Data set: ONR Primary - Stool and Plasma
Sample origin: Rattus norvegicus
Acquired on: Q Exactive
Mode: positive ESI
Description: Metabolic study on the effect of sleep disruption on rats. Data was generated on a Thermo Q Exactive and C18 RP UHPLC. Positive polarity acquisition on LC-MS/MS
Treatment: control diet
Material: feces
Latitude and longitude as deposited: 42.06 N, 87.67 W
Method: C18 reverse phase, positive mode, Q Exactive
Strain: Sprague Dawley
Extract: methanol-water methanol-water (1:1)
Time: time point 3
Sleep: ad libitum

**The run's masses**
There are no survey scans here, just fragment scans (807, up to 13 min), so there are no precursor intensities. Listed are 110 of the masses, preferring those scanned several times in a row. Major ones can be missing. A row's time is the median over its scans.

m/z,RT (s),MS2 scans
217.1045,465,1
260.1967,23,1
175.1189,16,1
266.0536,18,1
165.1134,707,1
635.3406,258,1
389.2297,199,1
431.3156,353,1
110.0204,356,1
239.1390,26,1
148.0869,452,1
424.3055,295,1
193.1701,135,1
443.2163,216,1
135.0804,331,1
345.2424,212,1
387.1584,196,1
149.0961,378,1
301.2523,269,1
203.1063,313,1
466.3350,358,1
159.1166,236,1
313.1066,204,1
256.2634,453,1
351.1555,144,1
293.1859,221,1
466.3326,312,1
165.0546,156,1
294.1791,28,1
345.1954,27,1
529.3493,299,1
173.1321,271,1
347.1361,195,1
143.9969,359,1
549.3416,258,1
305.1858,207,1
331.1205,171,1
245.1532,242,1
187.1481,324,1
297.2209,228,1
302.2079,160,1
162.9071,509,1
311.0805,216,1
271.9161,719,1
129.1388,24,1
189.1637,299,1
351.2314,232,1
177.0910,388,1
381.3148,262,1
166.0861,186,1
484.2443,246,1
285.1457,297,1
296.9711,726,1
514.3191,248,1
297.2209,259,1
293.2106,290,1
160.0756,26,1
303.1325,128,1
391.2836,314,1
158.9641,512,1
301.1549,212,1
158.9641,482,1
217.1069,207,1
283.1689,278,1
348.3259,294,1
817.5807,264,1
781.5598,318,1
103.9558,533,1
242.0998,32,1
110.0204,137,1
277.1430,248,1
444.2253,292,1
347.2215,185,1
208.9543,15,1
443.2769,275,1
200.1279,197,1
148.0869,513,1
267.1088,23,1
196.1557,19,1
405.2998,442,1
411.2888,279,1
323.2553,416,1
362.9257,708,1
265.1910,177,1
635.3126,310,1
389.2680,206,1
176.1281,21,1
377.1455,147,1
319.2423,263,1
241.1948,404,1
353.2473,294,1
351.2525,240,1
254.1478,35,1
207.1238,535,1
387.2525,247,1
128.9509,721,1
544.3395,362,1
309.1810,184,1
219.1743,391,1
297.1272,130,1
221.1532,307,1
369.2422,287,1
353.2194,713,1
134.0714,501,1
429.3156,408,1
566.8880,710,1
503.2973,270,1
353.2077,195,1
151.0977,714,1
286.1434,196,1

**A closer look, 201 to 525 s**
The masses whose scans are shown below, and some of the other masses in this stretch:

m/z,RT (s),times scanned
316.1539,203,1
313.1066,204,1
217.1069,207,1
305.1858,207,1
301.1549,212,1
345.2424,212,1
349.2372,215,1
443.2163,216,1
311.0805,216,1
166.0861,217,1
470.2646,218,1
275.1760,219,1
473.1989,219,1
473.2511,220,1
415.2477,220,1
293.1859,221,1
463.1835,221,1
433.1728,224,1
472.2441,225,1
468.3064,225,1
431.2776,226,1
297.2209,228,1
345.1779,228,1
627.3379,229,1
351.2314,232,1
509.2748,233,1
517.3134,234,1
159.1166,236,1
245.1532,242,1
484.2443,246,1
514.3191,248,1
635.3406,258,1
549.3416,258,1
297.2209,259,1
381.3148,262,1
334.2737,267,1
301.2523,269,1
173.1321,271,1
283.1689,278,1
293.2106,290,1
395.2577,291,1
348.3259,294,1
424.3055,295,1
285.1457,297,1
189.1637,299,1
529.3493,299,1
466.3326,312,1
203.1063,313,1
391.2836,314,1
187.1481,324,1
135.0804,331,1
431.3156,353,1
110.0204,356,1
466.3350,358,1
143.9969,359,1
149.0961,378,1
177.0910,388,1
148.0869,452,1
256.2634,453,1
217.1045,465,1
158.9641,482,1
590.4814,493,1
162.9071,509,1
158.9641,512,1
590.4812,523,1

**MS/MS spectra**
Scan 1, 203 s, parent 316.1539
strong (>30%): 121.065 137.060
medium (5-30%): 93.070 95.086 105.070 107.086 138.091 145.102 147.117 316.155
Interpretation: Assigned ions: 145.102 C11H13+, 138.091 C8H12NO+, 137.060 C8H9O2+, 121.065 C8H9O+. Ion formula C18H22NO4+; adduct and structure open. Class: Phenols.

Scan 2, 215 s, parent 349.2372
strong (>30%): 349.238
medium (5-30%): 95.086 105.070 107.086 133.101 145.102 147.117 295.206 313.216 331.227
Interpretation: Mass differences fit H2O to 331.227, 2 H2O to 313.216, 3 H2O to 295.206. Assigned ions: 331.227 C21H31O3+, 313.216 C21H29O2+, 295.206 C21H27O+, 147.117 C11H15+, 107.086 C8H11+, 105.070 C8H9+. Tentatively Alfadolone, CC12CC(=O)C3C(CCC4CC(O)CCC43C)C1CCC2C(=O)CO or a related isomer (C21H32O4, [M+H]+). Class: Steroids and steroid derivatives.
Possible structures for C21H32O4 [M+H]+ (probability): Alfadolone, CC12CC(=O)C3C(CCC4CC(O)CCC43C)C1CCC2C(=O)CO, p=30%; CC(=O)C1(O)CCC2C3CCC4CC(O)CCC4(C)C3C(=O)CC21C, p=20%; CC(=O)C1CCC2C3CCC4CC(O)C(O)CC4(C)C3C(=O)CC12C, p=7%; other, p=43%

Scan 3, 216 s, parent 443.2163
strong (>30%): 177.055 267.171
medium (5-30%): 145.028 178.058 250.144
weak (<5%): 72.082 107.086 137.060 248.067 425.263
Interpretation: Assigned product ions: 267.171 C14H23N2O3+, 177.055 C10H9O3+. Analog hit: Diferuloyl putrescine | COc1cc(C=CC(=O)NCCCCNC(=O)C=Cc2ccc(O)c(OC)c2)ccc1O | [M+H]+ | delta +2.0157 | +H2. Formula C24H30N2O6, [M+H]+. Reads as two more hydrogens (a reduced form). The link is tentative.

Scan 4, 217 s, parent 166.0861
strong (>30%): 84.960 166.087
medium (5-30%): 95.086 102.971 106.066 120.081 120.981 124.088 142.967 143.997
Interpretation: Mass differences fit CH2O2 to 120.081, C2H4O2 to 106.066. Assigned product ions: 120.081 C8H10N+, 106.066 C7H8N+, 95.086 C7H11+. Likely formula C9H11NO2 ([M+H]+, ion C9H12NO2+).

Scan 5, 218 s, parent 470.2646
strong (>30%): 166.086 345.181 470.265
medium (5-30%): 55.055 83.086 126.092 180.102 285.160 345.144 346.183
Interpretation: Ion formula probably C26H36N3O5+. Possibly formed in the source.

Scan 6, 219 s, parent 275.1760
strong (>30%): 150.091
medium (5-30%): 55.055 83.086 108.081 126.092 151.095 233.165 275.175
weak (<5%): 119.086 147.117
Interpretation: Peaks explained: 150.091 C9H12NO+, 126.092 C7H12NO+. Likely formula C16H22N2O2 ([M+H]+, ion C16H23N2O2+).

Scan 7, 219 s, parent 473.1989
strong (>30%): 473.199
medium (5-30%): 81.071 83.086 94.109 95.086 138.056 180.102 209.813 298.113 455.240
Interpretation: By mass alone: 95.086 C7H11+, 83.086 C6H11+, 81.071 C6H9+. Formula: undetermined. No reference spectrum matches.

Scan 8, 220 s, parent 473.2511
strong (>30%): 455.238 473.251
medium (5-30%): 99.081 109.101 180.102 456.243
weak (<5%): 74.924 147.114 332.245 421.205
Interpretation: Ion formula probably C25H38NaO7+. A better scan would help confirm this.

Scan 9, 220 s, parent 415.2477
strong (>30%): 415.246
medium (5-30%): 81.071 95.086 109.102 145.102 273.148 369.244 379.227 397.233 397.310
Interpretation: Mass differences fit 2 H2O to 379.227, CH2O2 to 369.244. Fragments: 379.227 C25H31O3+, 369.244 C24H33O3+, 273.148 C17H21O3+, 145.102 C11H13+, 109.102 C8H13+, 81.071 C6H9+. Ion formula C25H35O5+; adduct and structure open.

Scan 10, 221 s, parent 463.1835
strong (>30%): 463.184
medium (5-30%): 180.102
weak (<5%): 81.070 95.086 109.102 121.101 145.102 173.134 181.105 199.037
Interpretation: Ion formula probably C24H28N2NaO6+. A better scan would help confirm this.

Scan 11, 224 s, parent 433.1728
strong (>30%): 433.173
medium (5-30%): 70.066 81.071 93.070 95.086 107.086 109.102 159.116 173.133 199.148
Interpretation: Ion formula probably C23H26N2NaO5+. A better scan would help confirm this.

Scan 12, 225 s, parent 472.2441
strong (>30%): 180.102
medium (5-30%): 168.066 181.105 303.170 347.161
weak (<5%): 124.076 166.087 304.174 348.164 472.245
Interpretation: Tentative formulas, best first: C25H34N3O6+ 0.54. If right, neutral C25H33N3O6, [M+H]+. If C25H34N3O6+: assigned ions: 347.161 C18H23N2O5+, 180.102 C10H14NO2+. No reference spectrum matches.

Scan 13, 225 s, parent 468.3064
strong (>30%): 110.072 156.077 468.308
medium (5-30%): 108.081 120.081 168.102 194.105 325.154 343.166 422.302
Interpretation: Mass differences fit CH2O2 to 422.302. Fragments: 422.302 C23H40N3O4+, 168.102 C9H14NO2+, 156.077 C6H10N3O2+, 120.081 C8H10N+, 110.072 C5H8N3+, 108.081 C7H10N+. Likely formula C24H41N3O6 ([M+H]+, ion C24H42N3O6+).
Possible structures for C24H41N3O6 [M+H]+ (probability): CCCCCCCCC1OOC(CCCCCCCC(=O)NC(Cc2cnc[nH]2)C(=O)O)O1 (in silico), p=12%; other, p=88%

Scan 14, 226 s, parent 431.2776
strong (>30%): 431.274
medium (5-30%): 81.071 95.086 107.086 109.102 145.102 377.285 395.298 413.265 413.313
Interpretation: By mass alone: 145.102 C11H13+, 109.102 C8H13+, 107.086 C8H11+, 95.086 C7H11+, 81.071 C6H9+. Formula: undetermined. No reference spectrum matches.

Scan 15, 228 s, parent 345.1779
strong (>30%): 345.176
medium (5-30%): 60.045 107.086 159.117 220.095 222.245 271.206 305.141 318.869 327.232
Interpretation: By mass alone: 159.117 C12H15+, 107.086 C8H11+. Formula: undetermined. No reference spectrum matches.

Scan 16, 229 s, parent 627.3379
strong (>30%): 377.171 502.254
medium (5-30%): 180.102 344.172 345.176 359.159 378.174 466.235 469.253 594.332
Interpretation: Fragments: 502.254 C26H36N3O7+, 469.253 C23H37N2O8+, 377.171 C19H25N2O6+. Ion formula probably C33H47N4O8+.

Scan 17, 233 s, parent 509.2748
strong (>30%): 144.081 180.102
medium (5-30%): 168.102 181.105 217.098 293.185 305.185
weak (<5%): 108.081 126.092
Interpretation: By mass alone: 144.081 C10H10N+. Tentative formulas, best first: C28H37N4O5+ 0.18. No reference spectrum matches.

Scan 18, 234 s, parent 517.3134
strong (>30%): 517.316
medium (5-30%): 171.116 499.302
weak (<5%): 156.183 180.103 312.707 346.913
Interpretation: Assigned ions: 499.302 C28H44NaO6+, 171.116 C13H15+. Ion formula probably C28H46NaO7+.

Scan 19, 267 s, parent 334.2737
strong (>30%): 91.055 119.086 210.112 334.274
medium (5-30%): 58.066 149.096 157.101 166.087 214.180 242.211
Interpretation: Assigned ions: 242.211 C14H28NO2+, 119.086 C9H11+, 91.055 C7H7+. Ion formula C21H36NO2+; adduct and structure open.

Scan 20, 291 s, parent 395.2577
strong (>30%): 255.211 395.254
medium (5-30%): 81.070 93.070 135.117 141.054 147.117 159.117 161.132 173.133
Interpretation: Ion formula C26H35O3+; adduct and structure open. This ion alone may not settle the call.

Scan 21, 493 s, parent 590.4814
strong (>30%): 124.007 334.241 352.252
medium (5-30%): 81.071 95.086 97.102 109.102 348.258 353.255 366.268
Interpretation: Fragments: 366.268 C18H40NO4S+, 352.252 C17H38NO4S+, 348.258 C18H38NO3S+, 334.241 C17H36NO3S+, 124.007 C2H6NO3S+, 95.086 C7H11+. Likely formula C33H67NO5S ([M+H]+, ion C33H68NO5S+). Class: Fatty Acyls.
Possible structures for C33H67NO5S [M+H]+ (probability): 2-(hexadecanoylamino)-3-hydroxyheptadecane-1-sulfonic acid, CCCCCCCCCCCCCCCC(=O)NC(CS(=O)(=O)O)C(O)CCCCCCCCCCCCCC, p=13%; CC(C)CCCCCCCCCCCCC(=O)NC(CS(=O)(=O)O)C(O)CCCCCCCCCCCC(C)C (in silico), p=3%; other, p=84%

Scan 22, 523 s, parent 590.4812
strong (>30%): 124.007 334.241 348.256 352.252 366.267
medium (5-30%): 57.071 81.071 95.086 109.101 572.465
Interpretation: Assigned product ions: 352.252 C17H38NO4S+, 334.241 C17H36NO3S+. [M+H]+ of C33H67NO5S; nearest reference CCCCCCCCCCCCCCCC(O)C(CS(=O)(=O)O)NC(=O)CCCCCCCCCCCCCC, or a close isomer. Branching and double-bond position are not determined by this spectrum.

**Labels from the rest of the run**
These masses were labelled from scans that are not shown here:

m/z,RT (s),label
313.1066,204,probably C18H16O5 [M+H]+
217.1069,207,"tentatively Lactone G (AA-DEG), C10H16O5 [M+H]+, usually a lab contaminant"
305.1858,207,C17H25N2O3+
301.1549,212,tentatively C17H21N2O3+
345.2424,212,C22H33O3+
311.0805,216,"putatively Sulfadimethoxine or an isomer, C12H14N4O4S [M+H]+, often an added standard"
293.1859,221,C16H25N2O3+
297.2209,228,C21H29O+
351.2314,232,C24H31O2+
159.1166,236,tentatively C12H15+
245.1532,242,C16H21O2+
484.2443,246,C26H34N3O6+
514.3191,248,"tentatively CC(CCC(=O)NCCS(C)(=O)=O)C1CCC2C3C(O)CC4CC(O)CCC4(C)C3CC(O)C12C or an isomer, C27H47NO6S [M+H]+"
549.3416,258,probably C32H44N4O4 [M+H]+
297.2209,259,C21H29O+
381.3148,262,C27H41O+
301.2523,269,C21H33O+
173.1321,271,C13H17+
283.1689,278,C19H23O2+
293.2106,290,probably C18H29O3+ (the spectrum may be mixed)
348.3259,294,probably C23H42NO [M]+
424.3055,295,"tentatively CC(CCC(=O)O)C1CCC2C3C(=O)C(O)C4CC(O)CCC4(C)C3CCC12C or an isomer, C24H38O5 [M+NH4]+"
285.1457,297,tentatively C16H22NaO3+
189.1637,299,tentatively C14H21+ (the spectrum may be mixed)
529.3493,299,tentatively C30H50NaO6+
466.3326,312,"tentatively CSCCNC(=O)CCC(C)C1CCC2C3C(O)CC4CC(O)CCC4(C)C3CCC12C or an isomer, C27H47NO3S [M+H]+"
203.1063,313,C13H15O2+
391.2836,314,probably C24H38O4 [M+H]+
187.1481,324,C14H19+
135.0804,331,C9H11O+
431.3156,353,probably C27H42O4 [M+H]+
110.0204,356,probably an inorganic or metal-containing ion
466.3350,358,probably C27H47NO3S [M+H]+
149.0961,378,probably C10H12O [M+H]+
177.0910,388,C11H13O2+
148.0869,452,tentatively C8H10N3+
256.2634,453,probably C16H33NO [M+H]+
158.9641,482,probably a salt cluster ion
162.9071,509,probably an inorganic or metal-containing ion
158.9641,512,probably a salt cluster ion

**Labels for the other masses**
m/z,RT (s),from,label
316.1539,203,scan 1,C18H22NO4+
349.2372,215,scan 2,"tentatively Alfadolone or an isomer, C21H32O4 [M+H]+"
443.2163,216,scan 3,probably C24H30N2O6 [M+H]+
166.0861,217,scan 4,probably C9H11NO2 [M+H]+
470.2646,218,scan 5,tentatively C26H36N3O5+
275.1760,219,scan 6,probably C16H22N2O2 [M+H]+
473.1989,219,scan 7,no label
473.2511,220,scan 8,tentatively C25H38NaO7+
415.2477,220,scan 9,C25H35O5+
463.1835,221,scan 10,tentatively C24H28N2NaO6+
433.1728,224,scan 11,tentatively C23H26N2NaO5+
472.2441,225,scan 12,no label
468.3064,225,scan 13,probably C24H41N3O6 [M+H]+
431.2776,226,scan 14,no label
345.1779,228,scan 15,no label
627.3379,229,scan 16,tentatively C33H47N4O8+
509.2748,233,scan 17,no label
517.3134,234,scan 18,tentatively C28H46NaO7+
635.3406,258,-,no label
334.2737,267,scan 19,C21H36NO2+
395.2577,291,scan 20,probably C26H35O3+
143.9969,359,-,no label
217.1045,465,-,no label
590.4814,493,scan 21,probably C33H67NO5S [M+H]+
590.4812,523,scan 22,"tentatively CCCCCCCCCCCCCCCC(O)C(CS(=O)(=O)O)NC(=O)CCCCCCCCCCCCCC or an isomer, C33H67NO5S [M+H]+"